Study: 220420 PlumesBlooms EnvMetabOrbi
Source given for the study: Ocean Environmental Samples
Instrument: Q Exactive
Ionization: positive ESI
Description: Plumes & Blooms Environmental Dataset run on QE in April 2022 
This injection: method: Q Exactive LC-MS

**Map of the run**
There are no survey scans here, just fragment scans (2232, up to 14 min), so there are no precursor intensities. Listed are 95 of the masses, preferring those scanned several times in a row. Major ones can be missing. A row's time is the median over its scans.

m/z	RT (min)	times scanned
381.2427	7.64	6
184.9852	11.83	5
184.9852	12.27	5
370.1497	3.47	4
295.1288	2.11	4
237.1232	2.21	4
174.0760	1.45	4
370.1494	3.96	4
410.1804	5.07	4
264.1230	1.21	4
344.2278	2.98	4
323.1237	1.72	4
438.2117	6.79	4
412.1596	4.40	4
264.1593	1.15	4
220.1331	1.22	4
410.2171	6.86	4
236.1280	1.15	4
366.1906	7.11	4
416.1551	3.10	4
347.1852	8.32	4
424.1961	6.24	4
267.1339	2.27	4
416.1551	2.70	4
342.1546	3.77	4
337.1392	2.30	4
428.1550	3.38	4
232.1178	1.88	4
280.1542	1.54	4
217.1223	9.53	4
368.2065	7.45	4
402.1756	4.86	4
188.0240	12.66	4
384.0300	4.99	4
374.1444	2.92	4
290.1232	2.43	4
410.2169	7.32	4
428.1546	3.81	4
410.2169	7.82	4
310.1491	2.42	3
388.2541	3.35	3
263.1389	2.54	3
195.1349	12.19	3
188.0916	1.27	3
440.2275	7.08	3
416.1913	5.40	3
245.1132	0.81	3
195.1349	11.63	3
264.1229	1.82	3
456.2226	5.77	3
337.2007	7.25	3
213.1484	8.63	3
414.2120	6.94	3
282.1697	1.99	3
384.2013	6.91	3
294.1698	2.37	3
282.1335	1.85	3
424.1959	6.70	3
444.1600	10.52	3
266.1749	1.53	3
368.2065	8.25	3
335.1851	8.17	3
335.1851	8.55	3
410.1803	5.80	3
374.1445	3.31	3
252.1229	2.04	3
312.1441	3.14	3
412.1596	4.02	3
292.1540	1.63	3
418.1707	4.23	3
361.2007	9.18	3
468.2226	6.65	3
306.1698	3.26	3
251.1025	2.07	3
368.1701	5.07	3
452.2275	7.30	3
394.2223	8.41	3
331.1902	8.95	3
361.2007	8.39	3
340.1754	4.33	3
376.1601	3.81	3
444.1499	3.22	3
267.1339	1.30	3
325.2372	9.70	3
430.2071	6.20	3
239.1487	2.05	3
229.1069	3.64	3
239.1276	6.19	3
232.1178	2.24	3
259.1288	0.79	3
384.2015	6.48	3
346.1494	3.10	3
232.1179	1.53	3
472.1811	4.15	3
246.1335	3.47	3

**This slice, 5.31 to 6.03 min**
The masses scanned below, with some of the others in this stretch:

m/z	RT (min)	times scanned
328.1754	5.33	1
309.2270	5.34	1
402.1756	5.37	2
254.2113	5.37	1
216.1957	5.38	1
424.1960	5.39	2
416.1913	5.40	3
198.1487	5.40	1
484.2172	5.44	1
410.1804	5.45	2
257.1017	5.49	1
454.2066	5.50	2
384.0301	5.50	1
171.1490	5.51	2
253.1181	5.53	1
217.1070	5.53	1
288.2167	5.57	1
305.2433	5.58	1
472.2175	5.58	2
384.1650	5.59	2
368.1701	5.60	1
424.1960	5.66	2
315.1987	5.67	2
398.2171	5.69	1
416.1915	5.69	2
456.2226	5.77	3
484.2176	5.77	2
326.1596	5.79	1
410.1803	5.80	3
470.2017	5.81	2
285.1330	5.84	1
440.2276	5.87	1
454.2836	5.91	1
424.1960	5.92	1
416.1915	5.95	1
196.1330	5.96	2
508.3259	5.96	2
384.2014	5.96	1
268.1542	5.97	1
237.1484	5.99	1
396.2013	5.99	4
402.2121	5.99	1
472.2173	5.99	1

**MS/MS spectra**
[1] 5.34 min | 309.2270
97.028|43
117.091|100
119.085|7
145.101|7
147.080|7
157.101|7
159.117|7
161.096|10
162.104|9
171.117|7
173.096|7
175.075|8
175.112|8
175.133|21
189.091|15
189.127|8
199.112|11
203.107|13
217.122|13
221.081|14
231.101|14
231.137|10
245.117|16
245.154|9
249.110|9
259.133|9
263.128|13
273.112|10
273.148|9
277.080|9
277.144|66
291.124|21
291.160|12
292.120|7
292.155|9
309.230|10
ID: Ion C15H33O6+, likely [M+H]+ of C15H32O6; structure open. Some main peaks are unassigned, so the spectrum may be mixed.

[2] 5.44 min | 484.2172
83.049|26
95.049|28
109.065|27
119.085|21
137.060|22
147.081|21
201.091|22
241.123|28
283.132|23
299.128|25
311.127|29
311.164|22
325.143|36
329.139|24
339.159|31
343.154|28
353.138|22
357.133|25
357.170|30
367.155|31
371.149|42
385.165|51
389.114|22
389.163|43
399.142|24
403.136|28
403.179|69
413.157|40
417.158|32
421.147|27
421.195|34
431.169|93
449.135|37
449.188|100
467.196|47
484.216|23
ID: Composition C23H34NO10+; not identified further. Estimated probability 0.95.
Peaks:
- 484.216: C23H34NO10+ precursor
- 431.169: C23H27O8+
- 421.195: C18H31NO10+•
- 385.165: C22H25O6+
- 371.149: C21H23O6+
- 357.170: C21H25O5+
- 357.133: C20H21O6+
- 353.138: C21H21O5+
- 343.154: C20H23O5+
- 339.159: C21H23O4+
- 325.143: C20H21O4+
- 311.164: C20H23O3+
- 241.123: C16H17O2+
- 201.091: C13H13O2+
- 147.081: C10H11O+
- 137.060: C8H9O2+
- 119.085: C9H11+
- 109.065: C7H9O+
- 95.049: C6H7O+
- 83.049: C5H7O+

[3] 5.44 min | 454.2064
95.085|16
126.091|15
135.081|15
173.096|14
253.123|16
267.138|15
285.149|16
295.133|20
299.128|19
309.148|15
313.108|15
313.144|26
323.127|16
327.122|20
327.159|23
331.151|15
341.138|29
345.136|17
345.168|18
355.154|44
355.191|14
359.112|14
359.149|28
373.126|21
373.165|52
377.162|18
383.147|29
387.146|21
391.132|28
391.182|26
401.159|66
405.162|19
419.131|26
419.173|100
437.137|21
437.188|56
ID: Ion C22H32NO9+, likely [M+NH4]+ of C22H28O9; structure open.

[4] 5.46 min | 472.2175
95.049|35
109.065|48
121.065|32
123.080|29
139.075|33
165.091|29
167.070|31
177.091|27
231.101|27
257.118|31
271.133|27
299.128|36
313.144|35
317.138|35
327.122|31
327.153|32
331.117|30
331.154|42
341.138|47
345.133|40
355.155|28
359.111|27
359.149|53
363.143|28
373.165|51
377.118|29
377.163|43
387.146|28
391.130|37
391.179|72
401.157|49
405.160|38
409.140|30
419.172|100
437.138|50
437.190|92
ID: Composition C22H34NO10+; not identified further. Estimated probability 0.97.
Peaks:
- 373.165: C21H25O6+
- 363.143: C19H23O7+
- 359.149: C20H23O6+
- 359.111: C19H19O7+
- 355.155: C21H23O5+
- 345.133: C19H21O6+
- 341.138: C20H21O5+
- 331.154: C19H23O5+
- 327.122: C19H19O5+
- 313.144: C19H21O4+
- 257.118: C16H17O3+
- 231.101: C14H15O3+
- 177.091: C11H13O2+
- 167.070: C9H11O3+
- 165.091: C10H13O2+
- 139.075: C8H11O2+
- 123.080: C8H11O+
- 121.065: C8H9O+
- 109.065: C7H9O+
- 95.049: C6H7O+

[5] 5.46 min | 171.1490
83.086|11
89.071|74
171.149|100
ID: Ion C9H19N2O+, likely [M+H]+ of C9H18N2O; structure open. Estimated probability 0.93.
Ranked candidates for C9H18N2O [M+H]+:
- 2-amino-N-cyclohexylpropanamide, CC(N)C(=O)NC1CCCCC1, p=0.08
- 2-(methylamino)-N-(1-methylcyclopentyl)acetamide, CNCC(=O)NC1(C)CCCC1, p=0.04
- 1-Cyclohexyl-3-ethylurea, CCNC(=O)NC1CCCCC1, p=0.04
- other, p=0.84
Peaks:
- 171.149: C9H19N2O+ precursor
- 89.071: C3H9N2O+
- 83.086: C6H11+

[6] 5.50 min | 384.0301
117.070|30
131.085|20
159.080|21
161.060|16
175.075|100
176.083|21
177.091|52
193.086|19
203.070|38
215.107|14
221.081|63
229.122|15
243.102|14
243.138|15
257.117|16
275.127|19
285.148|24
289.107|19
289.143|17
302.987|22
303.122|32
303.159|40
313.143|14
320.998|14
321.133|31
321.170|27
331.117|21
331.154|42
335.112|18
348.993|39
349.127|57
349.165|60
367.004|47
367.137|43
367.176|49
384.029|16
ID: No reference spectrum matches. No formula scored well. Mass differences fit NH3 to 367.004, H2O + NH3 to 348.993. Low-mass fragments fit 131.085 C10H11+, 117.070 C9H9+.

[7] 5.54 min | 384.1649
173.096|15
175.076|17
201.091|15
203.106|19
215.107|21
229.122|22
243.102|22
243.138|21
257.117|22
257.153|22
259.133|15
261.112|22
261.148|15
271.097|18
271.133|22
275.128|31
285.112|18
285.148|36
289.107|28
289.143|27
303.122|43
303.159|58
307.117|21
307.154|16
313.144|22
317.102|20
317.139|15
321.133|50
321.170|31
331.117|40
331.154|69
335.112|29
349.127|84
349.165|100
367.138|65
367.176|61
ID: Ion C18H26NO8+, likely [M+NH4]+ of C18H22O8; structure open. Estimated probability 0.98.
Peaks:
- 349.127: C18H21O7+
- 335.112: C17H19O7+
- 331.117: C18H19O6+
- 321.133: C17H21O6+
- 317.102: C17H17O6+
- 307.154: C17H23O5+
- 307.117: C16H19O6+
- 303.122: C17H19O5+
- 289.143: C17H21O4+
- 289.107: C16H17O5+
- 285.112: C17H17O4+
- 275.128: C16H19O4+
- 271.133: C17H19O3+
- 271.097: C16H15O4+
- 261.148: C16H21O3+
- 261.112: C15H17O4+
- 259.133: C16H19O3+
- 257.153: C17H21O2+
- 257.117: C16H17O3+
- 243.138: C16H19O2+
- 243.102: C15H15O3+
- 229.122: C15H17O2+
- 215.107: C14H15O2+
- 203.106: C13H15O2+
- 201.091: C13H13O2+
- 175.076: C11H11O2+
- 173.096: C12H13O+

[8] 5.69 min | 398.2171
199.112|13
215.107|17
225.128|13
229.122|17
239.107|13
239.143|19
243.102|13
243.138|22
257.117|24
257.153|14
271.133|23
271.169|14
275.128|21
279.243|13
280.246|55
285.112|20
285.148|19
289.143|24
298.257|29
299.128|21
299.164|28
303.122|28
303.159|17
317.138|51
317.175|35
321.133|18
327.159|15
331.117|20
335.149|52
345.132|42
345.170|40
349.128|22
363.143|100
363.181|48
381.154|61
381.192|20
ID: Ion C20H32NO7+, likely [M+NH4]+ of C20H28O7; structure open. Estimated probability 0.85.
Peaks:
- 363.181: C20H27O6+
- 345.170: C20H25O5+
- 335.149: C18H23O6+
- 327.159: C20H23O4+
- 321.133: C17H21O6+
- 317.175: C19H25O4+
- 317.138: C18H21O5+
- 303.159: C18H23O4+
- 303.122: C17H19O5+
- 299.164: C19H23O3+
- 299.128: C18H19O4+
- 289.143: C17H21O4+
- 285.148: C18H21O3+
- 285.112: C17H17O4+
- 271.169: C18H23O2+
- 271.133: C17H19O3+
- 257.153: C17H21O2+
- 239.143: C17H19O+
- 215.107: C14H15O2+
- 199.112: C14H15O+

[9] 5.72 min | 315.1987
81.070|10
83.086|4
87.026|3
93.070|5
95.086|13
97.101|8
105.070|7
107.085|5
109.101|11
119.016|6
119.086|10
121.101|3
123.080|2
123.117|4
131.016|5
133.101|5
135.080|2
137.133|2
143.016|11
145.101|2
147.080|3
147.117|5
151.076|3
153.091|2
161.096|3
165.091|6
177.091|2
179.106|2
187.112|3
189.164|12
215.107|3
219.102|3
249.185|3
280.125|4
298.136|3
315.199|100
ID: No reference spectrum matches. Tentative formulas, best first: C17H31O3S+ 0.37. Low-mass fragments fit 137.133 C10H17+, 123.117 C9H15+, 123.080 C8H11O+, 121.101 C9H13+, 109.101 C8H13+, 107.085 C8H11+, 105.070 C8H9+, 97.101 C7H13+, 95.086 C7H11+, 93.070 C7H9+, 83.086 C6H11+, 81.070 C6H9+.

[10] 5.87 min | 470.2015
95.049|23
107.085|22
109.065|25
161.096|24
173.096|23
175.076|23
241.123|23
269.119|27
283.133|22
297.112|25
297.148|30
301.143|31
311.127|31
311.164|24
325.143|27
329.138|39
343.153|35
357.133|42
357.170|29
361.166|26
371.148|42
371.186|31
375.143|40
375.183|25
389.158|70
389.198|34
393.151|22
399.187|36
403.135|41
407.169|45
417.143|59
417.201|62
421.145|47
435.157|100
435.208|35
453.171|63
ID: Ion C22H32NO10+, likely [M+NH4]+ of C22H28O10; structure open. Estimated probability 0.94.
Peaks:
- 407.169: C21H27O8+
- 389.158: C21H25O7+
- 375.143: C20H23O7+
- 371.148: C21H23O6+
- 357.170: C21H25O5+
- 357.133: C20H21O6+
- 343.153: C20H23O5+
- 329.138: C19H21O5+
- 325.143: C20H21O4+
- 311.164: C20H23O3+
- 311.127: C19H19O4+
- 301.143: C18H21O4+
- 297.148: C19H21O3+
- 241.123: C16H17O2+
- 175.076: C11H11O2+
- 173.096: C12H13O+
- 161.096: C11H13O+
- 109.065: C7H9O+
- 107.085: C8H11+
- 95.049: C6H7O+

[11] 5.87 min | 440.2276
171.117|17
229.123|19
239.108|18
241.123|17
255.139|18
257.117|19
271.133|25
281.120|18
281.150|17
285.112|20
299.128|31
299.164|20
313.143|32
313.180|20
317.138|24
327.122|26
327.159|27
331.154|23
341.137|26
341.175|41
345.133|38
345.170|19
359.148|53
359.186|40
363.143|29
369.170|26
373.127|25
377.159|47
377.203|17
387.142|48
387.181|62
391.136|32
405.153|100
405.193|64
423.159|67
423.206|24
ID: Ion C22H34NO8+, likely [M+NH4]+ of C22H30O8; structure open. Estimated probability 0.94.
Peaks:
- 387.181: C22H27O6+
- 377.159: C20H25O7+
- 369.170: C22H25O5+
- 363.143: C19H23O7+
- 359.186: C21H27O5+
- 359.148: C20H23O6+
- 345.170: C20H25O5+
- 345.133: C19H21O6+
- 341.175: C21H25O4+
- 341.137: C20H21O5+
- 331.154: C19H23O5+
- 327.159: C20H23O4+
- 327.122: C19H19O5+
- 313.180: C20H25O3+
- 313.143: C19H21O4+
- 299.164: C19H23O3+
- 241.123: C16H17O2+
- 239.108: C16H15O2+
- 229.123: C15H17O2+
- 171.117: C13H15+

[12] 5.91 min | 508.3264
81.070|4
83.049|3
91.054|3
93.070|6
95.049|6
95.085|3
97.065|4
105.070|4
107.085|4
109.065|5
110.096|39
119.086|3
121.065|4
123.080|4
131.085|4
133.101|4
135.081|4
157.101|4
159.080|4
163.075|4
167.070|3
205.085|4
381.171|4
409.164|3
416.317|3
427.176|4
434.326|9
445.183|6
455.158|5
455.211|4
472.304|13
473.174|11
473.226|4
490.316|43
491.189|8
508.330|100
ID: Ion C28H46NO7+, likely [M+H]+ of C28H45NO7; structure open. Estimated probability 0.84.
Peaks:
- 508.330: C28H46NO7+ precursor
- 490.316: C28H44NO6+
- 434.326: C26H44NO4+
- 416.317: C26H42NO3+
- 205.085: C12H13O3+
- 167.070: C9H11O3+
- 163.075: C10H11O2+
- 159.080: C11H11O+
- 157.101: C12H13+
- 135.081: C9H11O+
- 133.101: C10H13+
- 131.085: C10H11+
- 123.080: C8H11O+
- 121.065: C8H9O+
- 119.086: C9H11+
- 110.096: C7H12N+
- 109.065: C7H9O+
- 107.085: C8H11+
- 105.070: C8H9+
- 97.065: C6H9O+
- 95.085: C7H11+
- 95.049: C6H7O+
- 93.070: C7H9+
- 91.054: C7H7+
- 83.049: C5H7O+
- 81.070: C6H9+

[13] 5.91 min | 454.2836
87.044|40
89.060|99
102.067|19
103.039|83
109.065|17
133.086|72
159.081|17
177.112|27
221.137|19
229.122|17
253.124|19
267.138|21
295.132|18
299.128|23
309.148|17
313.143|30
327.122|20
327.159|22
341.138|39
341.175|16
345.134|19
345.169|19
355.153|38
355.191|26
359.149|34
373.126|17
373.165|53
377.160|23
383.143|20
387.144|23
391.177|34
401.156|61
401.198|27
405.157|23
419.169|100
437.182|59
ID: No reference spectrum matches. No formula scored well. Low-mass fragments fit 133.086 C6H13O3+, 109.065 C7H9O+, 103.039 C4H7O3+, 89.060 C4H9O2+, 87.044 C4H7O2+.

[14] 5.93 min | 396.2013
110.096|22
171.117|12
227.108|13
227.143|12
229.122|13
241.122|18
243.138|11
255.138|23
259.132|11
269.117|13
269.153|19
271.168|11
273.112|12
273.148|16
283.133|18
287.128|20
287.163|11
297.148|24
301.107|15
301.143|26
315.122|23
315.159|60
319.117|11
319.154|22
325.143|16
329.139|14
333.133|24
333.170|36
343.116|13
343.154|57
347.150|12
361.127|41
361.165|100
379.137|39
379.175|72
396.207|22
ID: Composition C20H30NO7+; not identified further. Estimated probability 1.00.
Peaks:
- 379.175: C20H27O7+
- 361.165: C20H25O6+
- 347.150: C19H23O6+
- 343.154: C20H23O5+
- 333.170: C19H25O5+
- 333.133: C18H21O6+
- 329.139: C19H21O5+
- 325.143: C20H21O4+
- 319.154: C18H23O5+
- 319.117: C17H19O6+
- 315.159: C19H23O4+
- 315.122: C18H19O5+
- 301.143: C18H21O4+
- 301.107: C17H17O5+
- 297.148: C19H21O3+
- 287.163: C18H23O3+
- 287.128: C17H19O4+
- 283.133: C18H19O3+
- 273.148: C17H21O3+
- 269.153: C18H21O2+
- 269.117: C17H17O3+
- 259.132: C16H19O3+
- 255.138: C17H19O2+
- 243.138: C16H19O2+
- 229.122: C15H17O2+
- 227.143: C16H19O+
- 171.117: C13H15+

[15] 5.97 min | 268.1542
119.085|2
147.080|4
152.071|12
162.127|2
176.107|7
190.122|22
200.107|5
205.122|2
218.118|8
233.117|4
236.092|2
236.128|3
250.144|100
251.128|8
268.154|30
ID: Composition C14H22NO4+; not identified further. Estimated probability 1.00.
Peaks:
- 268.154: C14H22NO4+ precursor
- 251.128: C14H19O4+
- 250.144: C14H20NO3+
- 218.118: C13H16NO2+
- 200.107: C13H14NO+
- 190.122: C12H16NO+
- 176.107: C11H14NO+
- 152.071: C8H10NO2+
- 147.080: C10H11O+

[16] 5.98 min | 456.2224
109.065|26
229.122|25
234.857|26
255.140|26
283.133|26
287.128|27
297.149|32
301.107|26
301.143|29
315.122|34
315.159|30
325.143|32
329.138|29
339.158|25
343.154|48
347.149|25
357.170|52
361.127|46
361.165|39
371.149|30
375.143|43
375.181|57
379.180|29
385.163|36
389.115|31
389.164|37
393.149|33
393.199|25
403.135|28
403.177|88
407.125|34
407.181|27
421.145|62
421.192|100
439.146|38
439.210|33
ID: Composition C22H34NO9+; not identified further. This scan alone may not settle the call.

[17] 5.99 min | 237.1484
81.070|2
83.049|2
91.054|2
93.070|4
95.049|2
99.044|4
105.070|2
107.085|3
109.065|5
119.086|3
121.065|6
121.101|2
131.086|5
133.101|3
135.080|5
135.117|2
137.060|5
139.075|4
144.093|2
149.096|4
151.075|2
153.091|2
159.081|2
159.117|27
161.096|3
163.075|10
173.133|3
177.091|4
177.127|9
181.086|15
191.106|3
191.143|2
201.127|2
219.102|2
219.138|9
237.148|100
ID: Ion C14H21O3+, likely [M+H]+ of C14H20O3; structure open. Estimated probability 0.90.
Peaks:
- 237.148: C14H21O3+ precursor
- 219.138: C14H19O2+
- 201.127: C14H17O+
- 191.143: C13H19O+
- 191.106: C12H15O2+
- 181.086: C10H13O3+
- 177.127: C12H17O+
- 177.091: C11H13O2+
- 173.133: C13H17+
- 163.075: C10H11O2+
- 161.096: C11H13O+
- 159.117: C12H15+
- 159.081: C11H11O+
- 153.091: C9H13O2+
- 151.075: C9H11O2+
- 149.096: C10H13O+
- 139.075: C8H11O2+
- 137.060: C8H9O2+
- 135.117: C10H15+
- 135.080: C9H11O+
- 133.101: C10H13+
- 131.086: C10H11+
- 121.101: C9H13+
- 121.065: C8H9O+
- 119.086: C9H11+
- 109.065: C7H9O+
- 107.085: C8H11+
- 105.070: C8H9+
- 99.044: C5H7O2+
- 95.049: C6H7O+
- 93.070: C7H9+
- 91.054: C7H7+
- 83.049: C5H7O+
- 81.070: C6H9+

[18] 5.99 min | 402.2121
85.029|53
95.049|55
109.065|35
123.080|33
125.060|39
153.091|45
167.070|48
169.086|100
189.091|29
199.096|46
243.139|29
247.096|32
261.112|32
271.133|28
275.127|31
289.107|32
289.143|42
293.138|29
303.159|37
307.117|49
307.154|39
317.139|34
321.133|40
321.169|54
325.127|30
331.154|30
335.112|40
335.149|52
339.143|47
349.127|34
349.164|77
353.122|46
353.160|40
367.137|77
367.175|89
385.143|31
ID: Ion C19H32NO8+, likely [M+NH4]+ of C19H28O8; structure open. Estimated probability 0.99.
Peaks:
- 367.175: C19H27O7+
- 353.160: C18H25O7+
- 349.164: C19H25O6+
- 339.143: C17H23O7+
- 335.149: C18H23O6+
- 331.154: C19H23O5+
- 325.127: C16H21O7+
- 321.169: C18H25O5+
- 321.133: C17H21O6+
- 317.139: C18H21O5+
- 307.154: C17H23O5+
- 307.117: C16H19O6+
- 303.159: C18H23O4+
- 293.138: C16H21O5+
- 289.143: C17H21O4+
- 289.107: C16H17O5+
- 275.127: C16H19O4+
- 271.133: C17H19O3+
- 243.139: C16H19O2+
- 199.096: C10H15O4+
- 189.091: C12H13O2+
- 169.086: C9H13O3+
- 167.070: C9H11O3+
- 153.091: C9H13O2+
- 125.060: C7H9O2+
- 123.080: C8H11O+
- 109.065: C7H9O+
- 95.049: C6H7O+
- 85.029: C4H5O2+

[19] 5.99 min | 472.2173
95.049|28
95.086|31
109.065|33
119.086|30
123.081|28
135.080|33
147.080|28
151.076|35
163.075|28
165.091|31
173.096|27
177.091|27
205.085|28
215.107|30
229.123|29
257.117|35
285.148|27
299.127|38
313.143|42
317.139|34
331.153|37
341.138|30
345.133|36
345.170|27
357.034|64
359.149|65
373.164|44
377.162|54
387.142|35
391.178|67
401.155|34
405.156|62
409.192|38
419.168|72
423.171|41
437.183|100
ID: Ion C22H34NO10+, likely [M+NH4]+ of C22H30O10; structure open. Estimated probability 0.95.
Peaks:
- 373.164: C21H25O6+
- 359.149: C20H23O6+
- 345.170: C20H25O5+
- 345.133: C19H21O6+
- 341.138: C20H21O5+
- 331.153: C19H23O5+
- 313.143: C19H21O4+
- 257.117: C16H17O3+
- 229.123: C15H17O2+
- 215.107: C14H15O2+
- 205.085: C12H13O3+
- 177.091: C11H13O2+
- 173.096: C12H13O+
- 165.091: C10H13O2+
- 163.075: C10H11O2+
- 151.076: C9H11O2+
- 147.080: C10H11O+
- 135.080: C9H11O+
- 123.081: C8H11O+
- 119.086: C9H11+
- 109.065: C7H9O+
- 95.086: C7H11+
- 95.049: C6H7O+

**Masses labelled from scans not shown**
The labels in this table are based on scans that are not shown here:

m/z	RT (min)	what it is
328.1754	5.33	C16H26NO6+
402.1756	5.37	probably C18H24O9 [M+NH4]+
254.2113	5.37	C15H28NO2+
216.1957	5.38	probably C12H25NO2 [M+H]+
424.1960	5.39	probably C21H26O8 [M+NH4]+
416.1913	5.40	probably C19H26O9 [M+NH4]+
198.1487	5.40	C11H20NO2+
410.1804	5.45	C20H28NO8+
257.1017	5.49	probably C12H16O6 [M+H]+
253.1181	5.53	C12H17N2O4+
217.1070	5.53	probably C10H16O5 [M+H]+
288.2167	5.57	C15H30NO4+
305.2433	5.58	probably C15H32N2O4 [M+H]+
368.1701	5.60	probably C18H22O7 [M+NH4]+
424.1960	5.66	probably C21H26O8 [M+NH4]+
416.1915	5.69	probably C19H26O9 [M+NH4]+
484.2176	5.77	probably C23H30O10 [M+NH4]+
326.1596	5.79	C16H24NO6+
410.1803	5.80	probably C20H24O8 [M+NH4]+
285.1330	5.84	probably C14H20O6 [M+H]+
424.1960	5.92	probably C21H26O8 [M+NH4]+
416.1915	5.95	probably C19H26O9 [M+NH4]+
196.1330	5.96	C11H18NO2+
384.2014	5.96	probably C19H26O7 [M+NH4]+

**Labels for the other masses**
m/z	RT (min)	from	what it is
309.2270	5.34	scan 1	probably C15H32O6 [M+H]+ (the spectrum may be mixed)
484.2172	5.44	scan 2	C23H34NO10+
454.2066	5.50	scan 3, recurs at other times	probably C22H28O9 [M+NH4]+ (perhaps background, or a peak's tail)
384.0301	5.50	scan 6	unknown
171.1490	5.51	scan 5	probably C9H18N2O [M+H]+
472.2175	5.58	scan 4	C22H34NO10+
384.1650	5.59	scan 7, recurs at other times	probably C18H22O8 [M+NH4]+ (perhaps background, or a peak's tail)
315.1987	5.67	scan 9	unknown
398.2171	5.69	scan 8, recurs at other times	probably C20H28O7 [M+NH4]+ (perhaps background, or a peak's tail)
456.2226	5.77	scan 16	probably C22H34NO9+
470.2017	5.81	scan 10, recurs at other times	probably C22H28O10 [M+NH4]+ (perhaps background, or a peak's tail)
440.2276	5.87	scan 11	probably C22H30O8 [M+NH4]+
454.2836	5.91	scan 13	unknown
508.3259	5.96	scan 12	probably C28H45NO7 [M+H]+
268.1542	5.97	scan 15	C14H22NO4+
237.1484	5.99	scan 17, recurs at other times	probably C14H20O3 [M+H]+ (perhaps background, or a peak's tail)
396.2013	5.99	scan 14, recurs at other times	C20H30NO7+ (perhaps background, or a peak's tail)
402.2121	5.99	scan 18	probably C19H28O8 [M+NH4]+
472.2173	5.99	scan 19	probably C22H30O10 [M+NH4]+